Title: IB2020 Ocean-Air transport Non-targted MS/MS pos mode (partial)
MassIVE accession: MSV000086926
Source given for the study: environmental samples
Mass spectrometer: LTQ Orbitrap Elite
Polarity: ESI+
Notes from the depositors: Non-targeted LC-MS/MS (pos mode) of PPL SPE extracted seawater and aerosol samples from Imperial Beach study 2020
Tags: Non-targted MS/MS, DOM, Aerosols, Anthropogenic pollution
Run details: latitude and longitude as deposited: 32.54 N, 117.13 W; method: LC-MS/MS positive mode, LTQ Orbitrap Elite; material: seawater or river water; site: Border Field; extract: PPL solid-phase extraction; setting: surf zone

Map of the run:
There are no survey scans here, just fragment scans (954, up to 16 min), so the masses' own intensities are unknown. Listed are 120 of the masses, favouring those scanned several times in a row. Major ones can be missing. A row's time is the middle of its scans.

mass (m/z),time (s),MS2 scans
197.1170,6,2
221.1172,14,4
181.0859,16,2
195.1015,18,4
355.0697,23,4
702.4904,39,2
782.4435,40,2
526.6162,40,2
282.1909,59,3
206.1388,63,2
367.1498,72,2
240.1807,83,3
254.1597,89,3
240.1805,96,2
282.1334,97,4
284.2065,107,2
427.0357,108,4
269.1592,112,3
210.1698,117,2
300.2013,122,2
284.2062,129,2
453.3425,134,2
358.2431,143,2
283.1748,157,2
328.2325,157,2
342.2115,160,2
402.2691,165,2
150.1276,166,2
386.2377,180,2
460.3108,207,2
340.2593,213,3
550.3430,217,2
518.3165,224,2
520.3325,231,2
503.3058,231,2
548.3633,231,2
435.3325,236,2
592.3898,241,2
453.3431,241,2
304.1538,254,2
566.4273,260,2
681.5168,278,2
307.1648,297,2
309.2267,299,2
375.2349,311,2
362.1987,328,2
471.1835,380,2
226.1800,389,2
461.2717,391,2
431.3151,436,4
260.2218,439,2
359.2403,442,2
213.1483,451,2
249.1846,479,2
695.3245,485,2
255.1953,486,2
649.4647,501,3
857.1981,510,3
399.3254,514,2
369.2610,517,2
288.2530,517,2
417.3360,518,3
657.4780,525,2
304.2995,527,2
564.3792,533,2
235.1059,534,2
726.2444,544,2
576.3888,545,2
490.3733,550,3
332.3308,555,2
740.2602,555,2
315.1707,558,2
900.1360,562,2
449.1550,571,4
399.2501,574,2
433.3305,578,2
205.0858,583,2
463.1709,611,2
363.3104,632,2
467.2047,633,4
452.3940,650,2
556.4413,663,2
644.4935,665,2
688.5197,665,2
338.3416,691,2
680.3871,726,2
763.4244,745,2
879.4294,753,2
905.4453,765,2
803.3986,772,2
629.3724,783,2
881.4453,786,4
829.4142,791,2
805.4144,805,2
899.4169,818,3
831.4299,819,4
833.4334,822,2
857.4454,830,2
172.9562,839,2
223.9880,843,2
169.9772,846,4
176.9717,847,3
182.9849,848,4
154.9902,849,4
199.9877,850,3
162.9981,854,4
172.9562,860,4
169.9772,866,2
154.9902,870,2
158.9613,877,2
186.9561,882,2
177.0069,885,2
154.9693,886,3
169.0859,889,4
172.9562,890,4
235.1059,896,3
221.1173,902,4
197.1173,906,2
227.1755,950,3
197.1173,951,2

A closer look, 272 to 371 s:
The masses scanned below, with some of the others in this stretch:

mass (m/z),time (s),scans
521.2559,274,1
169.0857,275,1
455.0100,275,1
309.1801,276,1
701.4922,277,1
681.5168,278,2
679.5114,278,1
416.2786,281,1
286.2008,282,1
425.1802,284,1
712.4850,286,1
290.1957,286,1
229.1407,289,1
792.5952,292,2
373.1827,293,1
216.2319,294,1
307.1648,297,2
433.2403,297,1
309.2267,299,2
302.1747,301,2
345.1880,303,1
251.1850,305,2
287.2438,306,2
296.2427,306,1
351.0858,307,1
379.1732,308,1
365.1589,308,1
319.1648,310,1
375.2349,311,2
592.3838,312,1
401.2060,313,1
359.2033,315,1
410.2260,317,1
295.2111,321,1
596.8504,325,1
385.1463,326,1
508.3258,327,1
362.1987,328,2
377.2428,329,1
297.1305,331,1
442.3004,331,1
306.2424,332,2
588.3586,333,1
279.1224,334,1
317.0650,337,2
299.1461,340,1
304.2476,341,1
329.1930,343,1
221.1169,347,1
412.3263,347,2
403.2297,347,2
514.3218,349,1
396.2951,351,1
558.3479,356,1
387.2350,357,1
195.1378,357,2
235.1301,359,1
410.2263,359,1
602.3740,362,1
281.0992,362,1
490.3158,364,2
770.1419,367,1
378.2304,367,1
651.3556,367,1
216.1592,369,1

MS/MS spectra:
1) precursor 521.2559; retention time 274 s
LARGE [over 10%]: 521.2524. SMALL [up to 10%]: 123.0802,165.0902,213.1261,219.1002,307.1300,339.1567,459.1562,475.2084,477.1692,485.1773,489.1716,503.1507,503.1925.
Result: Tentative composition C22H42NaO12+. Another ion of the same compound would help confirm this.

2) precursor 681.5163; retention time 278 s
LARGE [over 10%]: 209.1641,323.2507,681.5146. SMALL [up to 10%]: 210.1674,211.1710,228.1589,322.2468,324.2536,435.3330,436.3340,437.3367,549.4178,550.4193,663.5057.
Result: No annotation.

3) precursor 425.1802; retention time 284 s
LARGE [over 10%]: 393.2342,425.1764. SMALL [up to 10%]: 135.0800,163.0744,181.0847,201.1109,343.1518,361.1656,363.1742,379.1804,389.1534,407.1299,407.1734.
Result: Tentative composition C21H29O9+. Another ion of the same compound would help confirm this.

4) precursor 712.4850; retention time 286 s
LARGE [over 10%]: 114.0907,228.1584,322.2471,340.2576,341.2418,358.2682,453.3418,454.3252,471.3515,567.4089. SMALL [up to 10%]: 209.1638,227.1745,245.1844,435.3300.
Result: [M+H]+ of C36H65N5O9; best candidate, uncertain: O=C(O)CCCCCNC(=O)CCCCCNC(=O)CCCCCNC(=O)CCCCCNC(=O)CCCCCNC(=O)CCCCC(=O)O.
Assigned peaks: 567.4089 C30H55N4O6+ (loss of C6H11NO3); 471.3515 C24H47N4O5+; 454.3252 C24H44N3O5+; 453.3418 C24H45N4O4+; 358.2682 C18H36N3O4+; 341.2418 C18H33N2O4+; 340.2576 C18H34N3O3+; 322.2471 C18H32N3O2+; 245.1844 C12H25N2O3+; 228.1584 C12H22NO3+; 227.1745 C12H23N2O2+; 209.1638 C12H21N2O+; 114.0907 C6H12NO+
Chance of each structure for C36H65N5O9 [M+H]+: 70% O=C(O)CCCCCNC(=O)CCCCCNC(=O)CCCCCNC(=O)CCCCCNC(=O)CCCCCNC(=O)CCCCC(=O)O; 30% something else

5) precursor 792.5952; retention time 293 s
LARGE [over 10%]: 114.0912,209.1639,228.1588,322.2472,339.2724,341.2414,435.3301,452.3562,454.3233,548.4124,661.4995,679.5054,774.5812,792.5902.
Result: Precursor loses H2O to 774.5812. Fragments with one fitting formula: 114.0912 C6H12NO+.

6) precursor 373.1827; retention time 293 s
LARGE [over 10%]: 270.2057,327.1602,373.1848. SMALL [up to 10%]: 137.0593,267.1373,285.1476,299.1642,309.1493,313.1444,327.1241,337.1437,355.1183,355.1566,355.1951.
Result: Probably not a sample metabolite as such: calcium adduct ion, CaC16H33N2O3S+.

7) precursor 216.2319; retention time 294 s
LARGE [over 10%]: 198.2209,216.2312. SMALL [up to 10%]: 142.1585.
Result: A weak lead: SPB 13:0;O, C13H29NO, [M+H]+.
Assigned peaks: 216.2312 precursor; 198.2209 C13H28N+ (loss of H2O); 142.1585 C9H20N+ (loss of C4H10O)

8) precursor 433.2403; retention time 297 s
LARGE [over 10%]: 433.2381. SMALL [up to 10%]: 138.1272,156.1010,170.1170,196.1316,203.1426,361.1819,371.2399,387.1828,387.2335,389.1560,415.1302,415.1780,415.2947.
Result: Precursor loses CH2O2 to 387.2335. Fragments with one fitting formula: 170.1170 C9H16NO2+, 156.1010 C8H14NO2+, 138.1272 C9H16N+.

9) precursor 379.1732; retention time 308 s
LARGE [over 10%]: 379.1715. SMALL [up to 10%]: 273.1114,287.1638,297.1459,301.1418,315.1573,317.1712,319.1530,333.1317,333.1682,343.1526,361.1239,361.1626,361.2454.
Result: Ion C20H27O7+, likely [M+H]+ of C20H26O7; structure open.
Assigned peaks: 379.1715 precursor; 361.1626 C20H25O6+ (loss of H2O); 343.1526 C20H23O5+ (loss of 2 H2O); 333.1682 C19H25O5+ (loss of CH2O2); 333.1317 C18H21O6+ (loss of C2H6O); 319.1530 C18H23O5+ (loss of C2H4O2); 315.1573 C19H23O4+ (loss of CH2O2 + H2O); 301.1418 C18H21O4+ (loss of C2H6O3); 287.1638 C18H23O3+ (loss of C2H4O4); 273.1114 C16H17O4+ (loss of C4H10O3)

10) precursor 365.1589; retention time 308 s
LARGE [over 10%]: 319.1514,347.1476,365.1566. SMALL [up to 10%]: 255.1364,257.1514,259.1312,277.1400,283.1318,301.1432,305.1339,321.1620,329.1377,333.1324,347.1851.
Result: Ion C19H25O7+, likely [M+H]+ of C19H24O7; structure open.
Assigned peaks: 365.1566 precursor; 347.1476 C19H23O6+ (loss of H2O); 333.1324 C18H21O6+ (loss of CH4O); 329.1377 C19H21O5+ (loss of 2 H2O); 283.1318 C18H19O3+; 259.1312 C16H19O3+ (loss of C3H6O4); 257.1514 C17H21O2+ (loss of C2H4O5); 255.1364 C17H19O2+ (loss of C2H6O5)

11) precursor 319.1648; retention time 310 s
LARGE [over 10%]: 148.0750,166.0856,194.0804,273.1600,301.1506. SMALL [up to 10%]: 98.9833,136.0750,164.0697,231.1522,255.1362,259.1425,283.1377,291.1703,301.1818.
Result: Ion C17H23N2O4+, likely [M+H]+ of C17H22N2O4; structure open.
Assigned peaks: 259.1425 C15H19N2O2+ (loss of C2H4O2); 194.0804 C10H12NO3+ (loss of C7H11NO); 166.0856 C9H12NO2+ (loss of C8H11NO2); 164.0697 C9H10NO2+ (loss of C8H13NO2); 148.0750 C9H10NO+ (loss of C8H13NO3)

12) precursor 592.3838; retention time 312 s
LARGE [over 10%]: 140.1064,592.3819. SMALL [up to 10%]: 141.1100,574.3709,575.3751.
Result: Ion formula C33H54NO8+; adduct and structure open.
Assigned peaks: 592.3819 precursor; 574.3709 C33H52NO7+ (loss of H2O); 140.1064 C8H14NO+

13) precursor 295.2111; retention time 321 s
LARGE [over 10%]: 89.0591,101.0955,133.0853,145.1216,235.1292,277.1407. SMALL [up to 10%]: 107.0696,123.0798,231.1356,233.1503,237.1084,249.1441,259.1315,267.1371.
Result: Ion C14H31O6+, likely [M+H]+ of C14H30O6; structure open. Likely class: Organooxygen compounds.
Assigned peaks: 145.1216 C8H17O2+ (loss of C6H14O4); 133.0853 C6H13O3+ (loss of C8H18O3); 123.0798 C8H11O+; 107.0696 C4H11O3+ (loss of C10H20O3); 101.0955 C6H13O+ (loss of C8H18O5); 89.0591 C4H9O2+
Chance of each structure for C14H30O6 [M+H]+: 49% 2-[2-[2-[2-(2-butoxyethoxy)ethoxy]ethoxy]ethoxy]ethanol, CCCCOCCOCCOCCOCCOCCO; 51% something else

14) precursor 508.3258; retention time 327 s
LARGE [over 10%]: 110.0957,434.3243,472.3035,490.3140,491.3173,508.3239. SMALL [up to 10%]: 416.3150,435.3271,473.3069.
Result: Ion C28H46NO7+, likely [M+H]+ of C28H45NO7; structure open.
Assigned peaks: 508.3239 precursor; 490.3140 C28H44NO6+ (loss of H2O); 472.3035 C28H42NO5+ (loss of 2 H2O); 434.3243 C26H44NO4+ (loss of C2H2O3); 110.0957 C7H12N+

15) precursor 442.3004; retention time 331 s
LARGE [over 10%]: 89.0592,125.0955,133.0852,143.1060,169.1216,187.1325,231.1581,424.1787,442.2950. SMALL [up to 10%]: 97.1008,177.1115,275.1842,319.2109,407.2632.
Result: Ion C20H44NO9+, likely [M+NH4]+ of C20H40O9; structure open.
Assigned peaks: 442.2950 precursor; 407.2632 C20H39O8+ (loss of H2O + NH3); 231.1581 C12H23O4+; 187.1325 C10H19O3+; 177.1115 C8H17O4+; 169.1216 C10H17O2+; 143.1060 C8H15O2+; 133.0852 C6H13O3+; 125.0955 C8H13O+; 97.1008 C7H13+; 89.0592 C4H9O2+

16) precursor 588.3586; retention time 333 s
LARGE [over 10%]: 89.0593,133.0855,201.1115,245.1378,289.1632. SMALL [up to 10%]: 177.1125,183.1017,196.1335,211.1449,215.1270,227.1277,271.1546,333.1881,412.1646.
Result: Ion C26H54NO13+, likely [M+NH4]+ of C26H50O13; structure open. Likely class: Fatty Acyls.
Assigned peaks: 289.1632 C14H25O6+; 245.1378 C12H21O5+; 227.1277 C12H19O4+; 201.1115 C10H17O4+; 133.0855 C6H13O3+; 89.0593 C4H9O2+
Chance of each structure for C26H50O13 [M+NH4]+: 19% O=C(CCCCCCC(=O)OCCOCCOCCOCCOCCO)OCCOCCOCCOCCO (in silico); 81% something else

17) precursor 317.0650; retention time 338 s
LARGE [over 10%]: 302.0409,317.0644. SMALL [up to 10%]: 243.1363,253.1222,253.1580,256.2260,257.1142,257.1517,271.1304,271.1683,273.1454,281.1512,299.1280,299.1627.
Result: Ion formula C16H13O7+; adduct and structure open.
Assigned peaks: 317.0644 precursor; 302.0409 C15H10O7+•

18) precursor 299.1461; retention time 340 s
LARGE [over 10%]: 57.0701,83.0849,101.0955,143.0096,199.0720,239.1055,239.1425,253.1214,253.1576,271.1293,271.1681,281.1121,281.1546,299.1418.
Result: Fragments with one fitting formula: 101.0955 C6H13O+, 83.0849 C6H11+, 57.0701 C4H9+.

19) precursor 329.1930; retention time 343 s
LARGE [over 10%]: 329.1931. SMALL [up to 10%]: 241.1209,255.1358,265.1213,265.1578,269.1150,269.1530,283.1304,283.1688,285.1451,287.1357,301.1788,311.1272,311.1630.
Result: Probably not a sample metabolite as such: calcium adduct ion, CaC15H33N2OS+.

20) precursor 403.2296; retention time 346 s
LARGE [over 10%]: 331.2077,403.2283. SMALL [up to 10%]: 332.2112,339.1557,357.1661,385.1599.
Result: Ion C18H36NaO8+, likely [M+Na]+ of C18H36O8; structure open. Likely class: Carboxylic acids and derivatives.
Assigned peaks: 403.2283 precursor; 331.2077 C15H32NaO6+ (loss of C3H4O2)
Chance of each structure for C18H36O8 [M+Na]+: 27% CCC(C)COCCOCCOCCOCCOCCOCCC(=O)O; 22% CCCCCOCCOCCOCCOCCOCCOCCC(=O)O; 5% CC(O)COC(C)COC(C)COC(C)COC(C)COCCC(=O)O; 46% something else

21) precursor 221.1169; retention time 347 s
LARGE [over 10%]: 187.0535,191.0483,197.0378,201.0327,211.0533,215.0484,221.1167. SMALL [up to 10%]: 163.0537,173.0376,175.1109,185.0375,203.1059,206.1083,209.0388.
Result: Tentative composition C13H17O3+. This spectrum alone may not be enough to confirm it.

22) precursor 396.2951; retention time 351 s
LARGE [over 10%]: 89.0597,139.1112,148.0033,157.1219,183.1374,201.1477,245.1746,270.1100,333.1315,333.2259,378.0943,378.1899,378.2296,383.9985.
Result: Fragments with one fitting formula: 157.1219 C9H17O2+, 139.1112 C9H15O+, 89.0597 C4H9O2+. Formula candidates: C19H42NO7+, score 0.44.

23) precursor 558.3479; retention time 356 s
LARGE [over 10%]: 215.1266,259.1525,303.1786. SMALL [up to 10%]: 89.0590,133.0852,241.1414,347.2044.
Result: Ion C25H52NO12+, likely [M+NH4]+ of C25H48O12; structure open.
Assigned peaks: 303.1786 C15H27O6+; 259.1525 C13H23O5+; 215.1266 C11H19O4+; 133.0852 C6H13O3+; 89.0590 C4H9O2+
Chance of each structure for C25H48O12 [M+NH4]+: 13% O=C(O)CCCCCCCC(=O)OCCOCCOCCOCCOCCOCCOCCOCCO (in silico); 9% O=C(CCCCCCCC(=O)OCCOCCOCCOCCO)OCCOCCOCCOCCO (in silico); 78% something else

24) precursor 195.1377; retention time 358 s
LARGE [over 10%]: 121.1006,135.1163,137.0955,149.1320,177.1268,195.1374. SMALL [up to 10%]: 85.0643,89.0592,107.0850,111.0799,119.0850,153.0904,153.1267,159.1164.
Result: Ion formula C12H19O2+; adduct and structure open.
Assigned peaks: 195.1374 precursor; 177.1268 C12H17O+ (loss of H2O); 159.1164 C12H15+ (loss of 2 H2O); 153.0904 C9H13O2+ (loss of C3H6); 149.1320 C11H17+ (loss of CH2O2); 137.0955 C9H13O+ (loss of C3H6O); 135.1163 C10H15+ (loss of C2H4O2); 121.1006 C9H13+ (loss of C3H6O2); 111.0799 C7H11O+ (loss of C5H8O); 85.0643 C5H9O+ (loss of C7H10O)

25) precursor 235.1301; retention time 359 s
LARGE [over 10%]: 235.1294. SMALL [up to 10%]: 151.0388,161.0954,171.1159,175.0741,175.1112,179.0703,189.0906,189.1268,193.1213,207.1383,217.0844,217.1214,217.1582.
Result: Tentative composition C12H20NaO3+.

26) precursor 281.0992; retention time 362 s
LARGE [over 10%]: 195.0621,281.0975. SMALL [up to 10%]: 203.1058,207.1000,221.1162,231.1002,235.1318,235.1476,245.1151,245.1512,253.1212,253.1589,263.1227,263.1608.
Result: Ion C12H18NaO6+, likely [M+Na]+ of C12H18O6; structure open.
Assigned peaks: 281.0975 precursor; 195.0621 C8H12NaO4+ (loss of C4H6O2)
Chance of each structure for C12H18O6 [M+Na]+: 20% 4,8,12-trimethyl-1,5,9-trioxacyclododecane-2,6,10-trione, CC1CC(=O)OC(C)CC(=O)OC(C)CC(=O)O1; 9% CC(=O)C1(C)CC2(O)OC(C)(C(C)=O)OC2(C)O1; 5% 3,8,12-trimethyl-1,5,9-trioxacyclododecane-2,6,10-trione, CC1CC(=O)OCC(C)C(=O)OC(C)CC(=O)O1; 66% something else

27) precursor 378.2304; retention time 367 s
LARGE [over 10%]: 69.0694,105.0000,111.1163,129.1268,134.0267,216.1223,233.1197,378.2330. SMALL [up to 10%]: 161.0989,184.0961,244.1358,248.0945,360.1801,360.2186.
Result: Ion C18H36NO5S+, likely [M+H]+ of C18H35NO5S; structure open.
Assigned peaks: 378.2330 precursor; 360.2186 C18H34NO4S+ (loss of H2O); 248.0945 C10H18NO4S+ (loss of C8H18O); 244.1358 C12H22NO2S+ (loss of C6H14O3); 233.1197 C11H21O3S+ (loss of C7H15NO2); 216.1223 C10H18NO4+ (loss of C8H18OS); 184.0961 C9H14NO3+; 161.0989 C8H17OS+; 134.0267 C4H8NO2S+; 129.1268 C8H17O+; 111.1163 C8H15+; 105.0000 C3H5O2S+; 69.0694 C5H9+

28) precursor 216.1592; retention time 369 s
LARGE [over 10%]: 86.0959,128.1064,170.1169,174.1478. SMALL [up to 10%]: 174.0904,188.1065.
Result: C11H21NO3, seen as [M+H]+; assigned to Ethyl 3-(N-butylacetamido)propionate, CCCCN(CCC(=O)OCC)C(C)=O.
Assigned peaks: 174.1478 C9H20NO2+ (loss of C2H2O); 170.1169 C9H16NO2+ (loss of C2H6O); 128.1064 C7H14NO+ (loss of C4H8O2); 86.0959 C5H12N+ (loss of C6H10O3)
Chance of each structure for C11H21NO3 [M+H]+: 95% Ethyl 3-(N-butylacetamido)propionate, CCCCN(CCC(=O)OCC)C(C)=O; 5% something else

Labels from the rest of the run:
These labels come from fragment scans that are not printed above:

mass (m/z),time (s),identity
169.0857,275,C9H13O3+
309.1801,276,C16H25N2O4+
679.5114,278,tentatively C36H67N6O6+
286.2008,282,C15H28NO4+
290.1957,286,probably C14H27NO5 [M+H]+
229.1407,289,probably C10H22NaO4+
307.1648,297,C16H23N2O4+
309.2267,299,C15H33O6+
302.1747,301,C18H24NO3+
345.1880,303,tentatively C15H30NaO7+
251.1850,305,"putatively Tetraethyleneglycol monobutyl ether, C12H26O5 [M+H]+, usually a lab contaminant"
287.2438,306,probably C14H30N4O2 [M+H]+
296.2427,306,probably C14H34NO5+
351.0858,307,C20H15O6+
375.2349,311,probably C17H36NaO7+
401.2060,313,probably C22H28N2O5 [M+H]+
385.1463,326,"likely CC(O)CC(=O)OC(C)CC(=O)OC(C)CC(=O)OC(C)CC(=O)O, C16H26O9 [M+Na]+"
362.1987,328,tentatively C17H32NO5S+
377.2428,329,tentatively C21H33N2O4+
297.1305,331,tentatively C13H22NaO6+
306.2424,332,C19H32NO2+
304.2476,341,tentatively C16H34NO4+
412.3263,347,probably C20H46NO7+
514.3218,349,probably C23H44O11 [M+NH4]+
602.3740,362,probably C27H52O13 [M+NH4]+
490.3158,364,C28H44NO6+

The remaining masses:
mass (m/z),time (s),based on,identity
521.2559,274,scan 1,tentatively C22H42NaO12+
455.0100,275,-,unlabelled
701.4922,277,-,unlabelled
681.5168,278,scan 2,unlabelled
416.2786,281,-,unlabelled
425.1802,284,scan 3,tentatively C21H29O9+
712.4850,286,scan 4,"tentatively O=C(O)CCCCCNC(=O)CCCCCNC(=O)CCCCCNC(=O)CCCCCNC(=O)CCCCCNC(=O)CCCCC(=O)O, C36H65N5O9 [M+H]+, usually a lab contaminant"
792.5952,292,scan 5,unlabelled
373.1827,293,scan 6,probably a calcium adduct ion
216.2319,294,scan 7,"tentatively SPB 13:0;O, C13H29NO [M+H]+"
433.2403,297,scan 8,unlabelled
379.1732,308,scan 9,probably C20H26O7 [M+H]+
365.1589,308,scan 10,probably C19H24O7 [M+H]+
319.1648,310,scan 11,probably C17H22N2O4 [M+H]+
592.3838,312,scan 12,C33H54NO8+
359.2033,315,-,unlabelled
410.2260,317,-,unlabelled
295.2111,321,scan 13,probably C14H30O6 [M+H]+
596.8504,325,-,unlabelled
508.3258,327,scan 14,probably C28H45NO7 [M+H]+
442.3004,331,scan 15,probably C20H40O9 [M+NH4]+
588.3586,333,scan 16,probably C26H50O13 [M+NH4]+
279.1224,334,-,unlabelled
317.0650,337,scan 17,C16H13O7+
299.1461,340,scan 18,unlabelled
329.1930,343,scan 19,probably a calcium adduct ion
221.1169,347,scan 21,tentatively C13H17O3+
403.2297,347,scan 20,probably C18H36O8 [M+Na]+
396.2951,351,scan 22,unlabelled
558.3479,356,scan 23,probably C25H48O12 [M+NH4]+
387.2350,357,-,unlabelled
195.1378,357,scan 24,C12H19O2+
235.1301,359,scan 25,tentatively C12H20NaO3+
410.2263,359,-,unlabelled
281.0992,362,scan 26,probably C12H18O6 [M+Na]+
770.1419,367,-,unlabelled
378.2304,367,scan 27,probably C18H35NO5S [M+H]+
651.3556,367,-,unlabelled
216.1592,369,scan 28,"Ethyl 3-(N-butylacetamido)propionate, C11H21NO3 [M+H]+"